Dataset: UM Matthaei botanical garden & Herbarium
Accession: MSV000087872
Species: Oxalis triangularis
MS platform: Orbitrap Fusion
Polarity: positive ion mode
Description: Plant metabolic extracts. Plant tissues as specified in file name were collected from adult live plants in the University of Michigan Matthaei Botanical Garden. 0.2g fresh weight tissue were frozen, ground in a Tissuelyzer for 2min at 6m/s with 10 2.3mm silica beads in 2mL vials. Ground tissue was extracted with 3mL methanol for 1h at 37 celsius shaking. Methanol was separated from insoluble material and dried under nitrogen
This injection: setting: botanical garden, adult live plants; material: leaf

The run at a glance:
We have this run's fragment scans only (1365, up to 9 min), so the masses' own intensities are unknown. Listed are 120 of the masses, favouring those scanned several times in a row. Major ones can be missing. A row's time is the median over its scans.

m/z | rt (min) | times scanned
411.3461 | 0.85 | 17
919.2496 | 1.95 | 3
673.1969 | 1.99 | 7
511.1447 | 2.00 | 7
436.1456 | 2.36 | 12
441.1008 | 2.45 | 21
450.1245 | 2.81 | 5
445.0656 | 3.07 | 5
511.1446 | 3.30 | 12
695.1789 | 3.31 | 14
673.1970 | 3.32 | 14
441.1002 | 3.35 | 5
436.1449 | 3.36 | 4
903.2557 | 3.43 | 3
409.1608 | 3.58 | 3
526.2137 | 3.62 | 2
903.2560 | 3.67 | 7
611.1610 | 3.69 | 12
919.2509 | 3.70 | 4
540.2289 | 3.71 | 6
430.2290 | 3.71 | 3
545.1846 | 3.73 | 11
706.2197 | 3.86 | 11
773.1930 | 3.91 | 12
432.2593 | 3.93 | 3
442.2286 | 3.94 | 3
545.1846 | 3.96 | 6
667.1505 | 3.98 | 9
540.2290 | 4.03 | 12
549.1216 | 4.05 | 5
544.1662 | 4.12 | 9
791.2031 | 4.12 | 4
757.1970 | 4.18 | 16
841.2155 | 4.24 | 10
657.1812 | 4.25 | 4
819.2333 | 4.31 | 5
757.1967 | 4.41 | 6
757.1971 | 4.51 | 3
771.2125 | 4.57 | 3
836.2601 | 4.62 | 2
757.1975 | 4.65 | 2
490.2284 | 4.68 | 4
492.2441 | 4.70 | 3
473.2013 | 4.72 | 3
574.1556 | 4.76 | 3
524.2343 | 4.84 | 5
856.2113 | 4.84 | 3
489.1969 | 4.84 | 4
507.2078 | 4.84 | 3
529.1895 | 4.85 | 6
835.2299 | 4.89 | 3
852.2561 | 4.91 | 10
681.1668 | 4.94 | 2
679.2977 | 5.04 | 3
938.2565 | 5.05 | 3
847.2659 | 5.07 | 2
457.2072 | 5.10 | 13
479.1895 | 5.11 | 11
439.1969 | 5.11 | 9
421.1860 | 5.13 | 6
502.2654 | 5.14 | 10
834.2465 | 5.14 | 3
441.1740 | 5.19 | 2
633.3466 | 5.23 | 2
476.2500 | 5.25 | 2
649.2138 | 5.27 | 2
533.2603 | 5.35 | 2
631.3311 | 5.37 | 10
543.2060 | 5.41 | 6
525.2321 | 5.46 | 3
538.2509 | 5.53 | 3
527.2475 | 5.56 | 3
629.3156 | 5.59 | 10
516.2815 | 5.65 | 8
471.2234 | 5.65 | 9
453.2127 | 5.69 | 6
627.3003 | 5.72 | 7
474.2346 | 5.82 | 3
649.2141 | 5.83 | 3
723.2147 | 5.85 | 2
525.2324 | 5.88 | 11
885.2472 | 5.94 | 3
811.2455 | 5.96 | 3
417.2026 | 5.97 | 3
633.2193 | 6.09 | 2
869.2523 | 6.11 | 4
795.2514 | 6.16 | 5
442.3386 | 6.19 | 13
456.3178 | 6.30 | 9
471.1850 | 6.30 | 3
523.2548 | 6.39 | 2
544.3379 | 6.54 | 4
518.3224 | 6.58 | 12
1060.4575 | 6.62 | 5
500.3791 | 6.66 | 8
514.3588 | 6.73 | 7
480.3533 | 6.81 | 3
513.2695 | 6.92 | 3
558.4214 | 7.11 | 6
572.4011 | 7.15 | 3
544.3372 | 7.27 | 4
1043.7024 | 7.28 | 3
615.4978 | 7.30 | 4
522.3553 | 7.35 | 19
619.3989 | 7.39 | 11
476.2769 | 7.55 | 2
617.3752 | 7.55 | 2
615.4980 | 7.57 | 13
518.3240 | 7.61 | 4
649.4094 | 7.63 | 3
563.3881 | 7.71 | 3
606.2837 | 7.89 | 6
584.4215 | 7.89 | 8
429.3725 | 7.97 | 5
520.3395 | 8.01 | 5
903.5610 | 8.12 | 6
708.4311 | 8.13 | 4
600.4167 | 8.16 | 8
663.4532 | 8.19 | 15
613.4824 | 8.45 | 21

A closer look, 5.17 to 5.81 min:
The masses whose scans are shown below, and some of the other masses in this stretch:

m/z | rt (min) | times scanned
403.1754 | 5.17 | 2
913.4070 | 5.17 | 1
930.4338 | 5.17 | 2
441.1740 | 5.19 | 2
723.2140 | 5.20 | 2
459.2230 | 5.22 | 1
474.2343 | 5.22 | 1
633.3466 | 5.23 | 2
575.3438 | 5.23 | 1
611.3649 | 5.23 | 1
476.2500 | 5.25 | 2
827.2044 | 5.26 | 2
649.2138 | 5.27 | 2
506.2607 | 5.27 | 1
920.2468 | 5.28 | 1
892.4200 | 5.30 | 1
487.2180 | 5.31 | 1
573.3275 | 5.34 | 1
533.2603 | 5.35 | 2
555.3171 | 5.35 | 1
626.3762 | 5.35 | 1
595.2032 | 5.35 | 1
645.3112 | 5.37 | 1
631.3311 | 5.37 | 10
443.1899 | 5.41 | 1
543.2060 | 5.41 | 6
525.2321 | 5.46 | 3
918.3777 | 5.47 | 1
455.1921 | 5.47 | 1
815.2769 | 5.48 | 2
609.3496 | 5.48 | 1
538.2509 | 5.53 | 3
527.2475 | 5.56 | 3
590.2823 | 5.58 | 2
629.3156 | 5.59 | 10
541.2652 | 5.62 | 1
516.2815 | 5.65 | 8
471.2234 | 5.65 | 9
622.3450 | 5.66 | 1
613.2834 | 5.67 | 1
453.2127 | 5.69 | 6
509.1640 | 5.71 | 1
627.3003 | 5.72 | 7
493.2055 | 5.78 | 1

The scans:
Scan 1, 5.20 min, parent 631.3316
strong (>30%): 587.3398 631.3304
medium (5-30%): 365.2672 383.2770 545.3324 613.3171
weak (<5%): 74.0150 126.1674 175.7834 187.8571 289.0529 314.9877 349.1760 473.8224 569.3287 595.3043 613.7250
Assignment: Ion C29H52NaO13+, likely [M+Na]+ of C29H52O13; structure open. (p = 0.80).
Peak assignments: m/z 289.0529 C9H14NaO9+; m/z 365.2672 C20H38NaO4+; m/z 383.2770 C20H40NaO5+; m/z 569.3287 C28H50NaO10+; m/z 587.3398 C28H52NaO11+; m/z 631.3304 C29H52NaO13+ precursor

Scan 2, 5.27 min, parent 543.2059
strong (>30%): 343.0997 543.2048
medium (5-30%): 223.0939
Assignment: Candidate ion formulas, none certain: C23H36NaO13+, score 0.09. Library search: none.

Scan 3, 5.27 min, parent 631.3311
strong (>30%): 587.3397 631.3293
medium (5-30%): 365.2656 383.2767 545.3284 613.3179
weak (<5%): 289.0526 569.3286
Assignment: Ion C29H52NaO13+, likely [M+Na]+ of C29H52O13; structure open. (p = 0.83).
Peak assignments: m/z 365.2656 C20H38NaO4+; m/z 383.2767 C20H40NaO5+; m/z 569.3286 C28H50NaO10+; m/z 587.3397 C28H52NaO11+; m/z 631.3293 C29H52NaO13+ precursor

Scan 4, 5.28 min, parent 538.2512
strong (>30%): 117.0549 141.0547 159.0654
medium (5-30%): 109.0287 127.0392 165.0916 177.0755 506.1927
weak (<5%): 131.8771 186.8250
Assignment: Small ions: 127.0392 C6H7O3+, 117.0549 C5H9O3+, 109.0287 C6H5O2+. Formula: undetermined. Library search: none.

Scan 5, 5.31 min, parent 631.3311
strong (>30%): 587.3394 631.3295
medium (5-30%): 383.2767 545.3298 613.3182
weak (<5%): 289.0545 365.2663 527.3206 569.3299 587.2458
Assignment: Ion C29H52NaO13+, likely [M+Na]+ of C29H52O13; structure open. (p = 0.82).
Peak assignments: m/z 365.2663 C20H38NaO4+; m/z 383.2767 C20H40NaO5+; m/z 545.3298 C26H50NaO10+; m/z 569.3299 C28H50NaO10+; m/z 587.3394 C28H52NaO11+; m/z 613.3182 C29H50NaO12+; m/z 631.3295 C29H52NaO13+ precursor

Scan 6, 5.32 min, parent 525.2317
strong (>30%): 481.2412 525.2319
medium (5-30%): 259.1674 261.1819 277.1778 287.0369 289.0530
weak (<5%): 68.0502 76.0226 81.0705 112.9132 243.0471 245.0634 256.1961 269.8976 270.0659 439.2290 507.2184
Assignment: Ion C24H38NaO11+, likely [M+Na]+ of C24H38O11; structure open. (p = 0.89).
Peak assignments: m/z 81.0705 C6H9+; m/z 243.0471 C8H12NaO7+; m/z 245.0634 C8H14NaO7+; m/z 259.1674 C15H24NaO2+; m/z 277.1778 C15H26NaO3+; m/z 287.0369 C9H12NaO9+; m/z 289.0530 C9H14NaO9+; m/z 481.2412 C23H38NaO9+; m/z 525.2319 C24H38NaO11+ precursor

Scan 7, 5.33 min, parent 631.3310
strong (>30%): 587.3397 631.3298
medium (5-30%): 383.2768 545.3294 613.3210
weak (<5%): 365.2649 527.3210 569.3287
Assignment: Ion C29H52NaO13+, likely [M+Na]+ of C29H52O13; structure open. (p = 0.83).
Peak assignments: m/z 383.2768 C20H40NaO5+; m/z 545.3294 C26H50NaO10+; m/z 569.3287 C28H50NaO10+; m/z 587.3397 C28H52NaO11+; m/z 613.3210 C29H50NaO12+; m/z 631.3298 C29H52NaO13+ precursor

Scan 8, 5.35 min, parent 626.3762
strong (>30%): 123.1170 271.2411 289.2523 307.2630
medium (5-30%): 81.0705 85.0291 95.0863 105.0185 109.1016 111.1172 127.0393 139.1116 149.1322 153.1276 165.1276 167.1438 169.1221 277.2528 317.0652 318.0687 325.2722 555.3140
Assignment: Appears at about the same time as scan 1, and the two masses fit one molecule, C29H52O13, as [M+Na]+ there and [M+NH4]+ here. So this ion is probably C29H56NO13+.
Peak assignments: m/z 81.0705 C6H9+; m/z 85.0291 C4H5O2+; m/z 95.0863 C7H11+; m/z 105.0185 C3H5O4+; m/z 109.1016 C8H13+; m/z 111.1172 C8H15+; m/z 123.1170 C9H15+; m/z 127.0393 C6H7O3+; m/z 139.1116 C9H15O+; m/z 149.1322 C11H17+; m/z 153.1276 C10H17O+; m/z 165.1276 C11H17O+; m/z 167.1438 C11H19O+; m/z 169.1221 C10H17O2+; m/z 277.2528 C19H33O+; m/z 289.2523 C20H33O+; m/z 307.2630 C20H35O2+; m/z 317.0652 C16H13O7+

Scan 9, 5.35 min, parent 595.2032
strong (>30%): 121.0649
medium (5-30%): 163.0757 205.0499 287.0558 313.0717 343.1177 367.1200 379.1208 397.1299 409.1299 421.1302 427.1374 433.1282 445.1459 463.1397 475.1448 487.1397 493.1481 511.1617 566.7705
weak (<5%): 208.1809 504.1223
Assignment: The ion is C28H35O14+. (p = 0.93).
Peak assignments: m/z 121.0649 C8H9O+; m/z 163.0757 C10H11O2+; m/z 205.0499 C11H9O4+; m/z 287.0558 C15H11O6+; m/z 313.0717 C17H13O6+; m/z 343.1177 C19H19O6+; m/z 367.1200 C21H19O6+; m/z 397.1299 C22H21O7+; m/z 433.1282 C25H21O7+; m/z 463.1397 C26H23O8+; m/z 475.1448 C20H27O13+; m/z 511.1617 C27H27O10+

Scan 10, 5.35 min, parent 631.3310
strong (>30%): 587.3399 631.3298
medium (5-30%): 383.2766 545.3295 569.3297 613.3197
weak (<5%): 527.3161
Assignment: Ion C29H52NaO13+, likely [M+Na]+ of C29H52O13; structure open. (p = 0.83).
Peak assignments: m/z 383.2766 C20H40NaO5+; m/z 545.3295 C26H50NaO10+; m/z 569.3297 C28H50NaO10+; m/z 587.3399 C28H52NaO11+; m/z 613.3197 C29H50NaO12+; m/z 631.3298 C29H52NaO13+ precursor

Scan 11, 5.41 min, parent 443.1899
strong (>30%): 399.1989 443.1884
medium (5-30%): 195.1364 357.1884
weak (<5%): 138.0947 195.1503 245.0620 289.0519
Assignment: Ion C19H32NaO10+, likely [M+Na]+ of C19H32O10; structure open. (p = 0.98).
Peak assignments: m/z 195.1364 C10H20NaO2+; m/z 357.1884 C16H30NaO7+; m/z 399.1989 C18H32NaO8+; m/z 443.1884 C19H32NaO10+ precursor

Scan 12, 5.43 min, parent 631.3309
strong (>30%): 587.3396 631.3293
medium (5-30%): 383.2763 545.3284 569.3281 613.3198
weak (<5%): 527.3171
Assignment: Ion C29H52NaO13+, likely [M+Na]+ of C29H52O13; structure open. (p = 0.82).
Peak assignments: m/z 383.2763 C20H40NaO5+; m/z 587.3396 C28H52NaO11+; m/z 613.3198 C29H50NaO12+; m/z 631.3293 C29H52NaO13+ precursor

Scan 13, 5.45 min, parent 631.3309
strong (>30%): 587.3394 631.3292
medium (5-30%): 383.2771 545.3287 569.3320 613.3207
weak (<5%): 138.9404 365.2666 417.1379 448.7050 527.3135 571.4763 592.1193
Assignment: Ion C29H52NaO13+, likely [M+Na]+ of C29H52O13; structure open. (p = 0.83).
Peak assignments: m/z 365.2666 C20H38NaO4+; m/z 383.2771 C20H40NaO5+; m/z 417.1379 C16H26NaO11+; m/z 545.3287 C26H50NaO10+; m/z 569.3320 C28H50NaO10+; m/z 587.3394 C28H52NaO11+; m/z 613.3207 C29H50NaO12+; m/z 631.3292 C29H52NaO13+ precursor

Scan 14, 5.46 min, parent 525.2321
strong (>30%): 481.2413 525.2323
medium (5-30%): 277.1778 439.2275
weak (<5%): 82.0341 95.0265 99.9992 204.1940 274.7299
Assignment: Ion C24H38NaO11+, likely [M+Na]+ of C24H38O11; structure open. A better scan would help confirm this. (p = 0.91).
Peak assignments: m/z 277.1778 C15H26NaO3+; m/z 481.2413 C23H38NaO9+; m/z 525.2323 C24H38NaO11+ precursor

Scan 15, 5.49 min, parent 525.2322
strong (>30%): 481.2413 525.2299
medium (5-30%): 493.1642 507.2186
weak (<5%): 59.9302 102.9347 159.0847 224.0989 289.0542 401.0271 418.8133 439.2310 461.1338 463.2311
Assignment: Ion C24H38NaO11+, likely [M+Na]+ of C24H38O11; structure open. A better scan would help confirm this. (p = 0.91).
Peak assignments: m/z 289.0542 C9H14NaO9+; m/z 439.2310 C21H36NaO8+; m/z 463.2311 C23H36NaO8+; m/z 481.2413 C23H38NaO9+; m/z 525.2299 C24H38NaO11+ precursor

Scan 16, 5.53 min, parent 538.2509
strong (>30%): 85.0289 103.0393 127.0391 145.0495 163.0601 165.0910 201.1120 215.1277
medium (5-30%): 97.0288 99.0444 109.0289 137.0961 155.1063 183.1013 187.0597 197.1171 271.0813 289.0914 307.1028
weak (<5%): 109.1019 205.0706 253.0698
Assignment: Ion C23H40NO13+, likely [M+NH4]+ of C23H36O13; structure open. (p = 0.99).
Peak assignments: m/z 85.0289 C4H5O2+; m/z 97.0288 C5H5O2+; m/z 99.0444 C5H7O2+; m/z 103.0393 C4H7O3+; m/z 109.0289 C6H5O2+; m/z 127.0391 C6H7O3+; m/z 137.0961 C9H13O+; m/z 145.0495 C6H9O4+; m/z 155.1063 C9H15O2+; m/z 163.0601 C6H11O5+; m/z 165.0910 C10H13O2+; m/z 183.1013 C10H15O3+; m/z 187.0597 C8H11O5+; m/z 197.1171 C11H17O3+; m/z 201.1120 C10H17O4+; m/z 205.0706 C8H13O6+; m/z 215.1277 C11H19O4+; m/z 271.0813 C12H15O7+; m/z 289.0914 C12H17O8+; m/z 307.1028 C12H19O9+

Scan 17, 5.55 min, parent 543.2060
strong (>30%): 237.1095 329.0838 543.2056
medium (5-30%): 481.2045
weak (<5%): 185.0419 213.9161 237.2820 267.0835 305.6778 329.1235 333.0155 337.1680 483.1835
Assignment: Ion C23H36NaO13+, likely [M+Na]+ of C23H36O13; structure open. This ion alone may not settle the call. (p = 0.91).
Peak assignments: m/z 185.0419 C6H10NaO5+; m/z 237.1095 C11H18NaO4+; m/z 267.0835 C11H16NaO6+; m/z 329.0838 C12H18NaO9+; m/z 329.1235 C15H21O8+; m/z 481.2045 C22H34NaO10+; m/z 483.1835 C21H32NaO11+; m/z 543.2056 C23H36NaO13+ precursor

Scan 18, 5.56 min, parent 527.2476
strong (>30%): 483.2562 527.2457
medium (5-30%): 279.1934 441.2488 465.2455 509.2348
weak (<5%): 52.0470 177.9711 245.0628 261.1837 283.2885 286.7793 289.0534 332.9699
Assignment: Ion C24H40NaO11+, likely [M+Na]+ of C24H40O11; structure open. (p = 0.75).
Peak assignments: m/z 245.0628 C8H14NaO7+; m/z 261.1837 C15H26NaO2+; m/z 279.1934 C15H28NaO3+; m/z 289.0534 C9H14NaO9+; m/z 465.2455 C23H38NaO8+; m/z 483.2562 C23H40NaO9+; m/z 509.2348 C24H38NaO10+; m/z 527.2457 C24H40NaO11+ precursor

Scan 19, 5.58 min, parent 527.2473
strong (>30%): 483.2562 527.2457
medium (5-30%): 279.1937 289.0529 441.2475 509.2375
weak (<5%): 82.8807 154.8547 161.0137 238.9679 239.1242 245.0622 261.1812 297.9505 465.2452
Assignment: Ion C24H40NaO11+, likely [M+Na]+ of C24H40O11; structure open. (p = 0.75).
Peak assignments: m/z 279.1937 C15H28NaO3+; m/z 289.0529 C9H14NaO9+; m/z 441.2475 C21H38NaO8+; m/z 465.2452 C23H38NaO8+; m/z 483.2562 C23H40NaO9+; m/z 509.2375 C24H38NaO10+; m/z 527.2457 C24H40NaO11+ precursor

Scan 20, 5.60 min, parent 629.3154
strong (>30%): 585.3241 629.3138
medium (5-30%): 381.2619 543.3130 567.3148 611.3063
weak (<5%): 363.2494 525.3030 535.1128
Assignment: Losses from the precursor: H2O to 611.3063. Candidate ion formulas, none certain: C29H50NaO13+, score 0.69. If right, neutral C29H50O13, [M+Na]+. Assuming C29H50NaO13+: fragment formulas: 611.3063 C29H48NaO12+, 585.3241 C28H50NaO11+, 567.3148 C28H48NaO10+, 543.3130 C26H48NaO10+, 381.2619 C20H38NaO5+. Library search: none.

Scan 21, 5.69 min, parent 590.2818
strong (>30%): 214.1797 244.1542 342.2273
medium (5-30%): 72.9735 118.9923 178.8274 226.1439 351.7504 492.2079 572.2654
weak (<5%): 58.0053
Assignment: Best ion formula, uncertain: C27H44NO13+. A better scan would help confirm this. (p = 0.89).
Peak assignments: m/z 214.1797 C12H24NO2+; m/z 226.1439 C12H20NO3+; m/z 244.1542 C12H22NO4+; m/z 342.2273 C18H32NO5+; m/z 492.2079 C21H34NO12+

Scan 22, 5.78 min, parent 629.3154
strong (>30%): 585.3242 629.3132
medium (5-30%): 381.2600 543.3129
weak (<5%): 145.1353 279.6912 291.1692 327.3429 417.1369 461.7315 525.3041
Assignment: Best ion formula, uncertain: C29H50NaO13+. A better scan would help confirm this. (p = 0.73).
Peak assignments: m/z 417.1369 C16H26NaO11+; m/z 525.3041 C26H46NaO9+; m/z 543.3129 C26H48NaO10+; m/z 585.3242 C28H50NaO11+; m/z 629.3132 C29H50NaO13+ precursor

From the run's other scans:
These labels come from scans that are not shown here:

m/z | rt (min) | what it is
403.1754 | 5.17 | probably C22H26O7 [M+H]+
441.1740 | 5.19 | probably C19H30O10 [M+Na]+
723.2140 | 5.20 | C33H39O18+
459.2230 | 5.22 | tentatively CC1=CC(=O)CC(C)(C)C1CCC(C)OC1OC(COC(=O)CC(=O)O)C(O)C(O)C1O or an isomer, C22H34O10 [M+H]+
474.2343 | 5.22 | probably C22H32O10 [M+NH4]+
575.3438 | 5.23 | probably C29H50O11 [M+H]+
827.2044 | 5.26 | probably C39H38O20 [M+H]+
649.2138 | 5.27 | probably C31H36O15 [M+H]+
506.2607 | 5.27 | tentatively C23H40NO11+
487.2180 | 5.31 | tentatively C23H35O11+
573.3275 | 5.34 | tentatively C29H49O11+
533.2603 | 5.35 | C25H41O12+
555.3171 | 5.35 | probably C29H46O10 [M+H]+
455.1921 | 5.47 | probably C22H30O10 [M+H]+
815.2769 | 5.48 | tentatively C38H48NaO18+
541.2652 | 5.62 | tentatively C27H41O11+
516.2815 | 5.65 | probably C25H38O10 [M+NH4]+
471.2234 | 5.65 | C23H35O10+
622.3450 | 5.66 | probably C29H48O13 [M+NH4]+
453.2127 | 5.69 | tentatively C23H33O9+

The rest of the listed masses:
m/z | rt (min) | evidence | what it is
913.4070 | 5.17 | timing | probably [2M+H]+ of the molecule that gives 474.2343 (C22H32O10)
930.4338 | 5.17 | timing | probably [2M+NH4]+ of the molecule that gives 474.2343 (C22H32O10)
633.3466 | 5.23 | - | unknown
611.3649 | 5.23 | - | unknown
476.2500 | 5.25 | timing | probably [M+NH4]+ of the molecule that gives 459.2230 (C22H34O10)
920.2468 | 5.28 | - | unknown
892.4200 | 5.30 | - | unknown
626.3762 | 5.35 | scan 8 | probably C29H52O13 [M+NH4]+
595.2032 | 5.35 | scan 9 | C28H35O14+
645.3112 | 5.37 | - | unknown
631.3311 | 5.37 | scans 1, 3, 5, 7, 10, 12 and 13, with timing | probably [M+Na]+ of the molecule that gives 626.3762 (C29H52O13)
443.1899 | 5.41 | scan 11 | probably C19H32O10 [M+Na]+
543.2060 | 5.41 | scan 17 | probably C23H36O13 [M+Na]+
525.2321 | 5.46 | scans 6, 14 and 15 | probably C24H38O11 [M+Na]+
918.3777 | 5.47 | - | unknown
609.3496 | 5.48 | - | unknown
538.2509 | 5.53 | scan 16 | probably C23H36O13 [M+NH4]+
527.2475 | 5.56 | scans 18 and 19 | probably C24H40O11 [M+Na]+
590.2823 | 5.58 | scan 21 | tentatively C27H44NO13+
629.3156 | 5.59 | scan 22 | tentatively C29H50NaO13+
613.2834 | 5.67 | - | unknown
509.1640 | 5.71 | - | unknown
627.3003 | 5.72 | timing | probably [M+Na]+ of the molecule that gives 622.3450 (C29H48O13)
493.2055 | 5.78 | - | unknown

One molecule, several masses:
- At 5.22 min, 2 masses probably come from one molecule, tentatively CC1=CC(=O)CC(C)(C)C1CCC(C)OC1OC(COC(=O)CC(=O)O)C(O)C(O)C1O or an isomer (C22H34O10): 459.2230 [M+H]+ and 476.2500 [M+NH4]+.
- At 5.22 min, 3 masses probably come from one molecule, C22H32O10: 474.2343 [M+NH4]+, 913.4070 [2M+H]+ and 930.4338 [2M+NH4]+.
- At 5.35 min, 2 masses probably come from one molecule, C29H52O13: 626.3762 [M+NH4]+ and 631.3311 [M+Na]+.
- At 5.66 min, 2 masses probably come from one molecule, C29H48O13: 622.3450 [M+NH4]+ and 627.3003 [M+Na]+.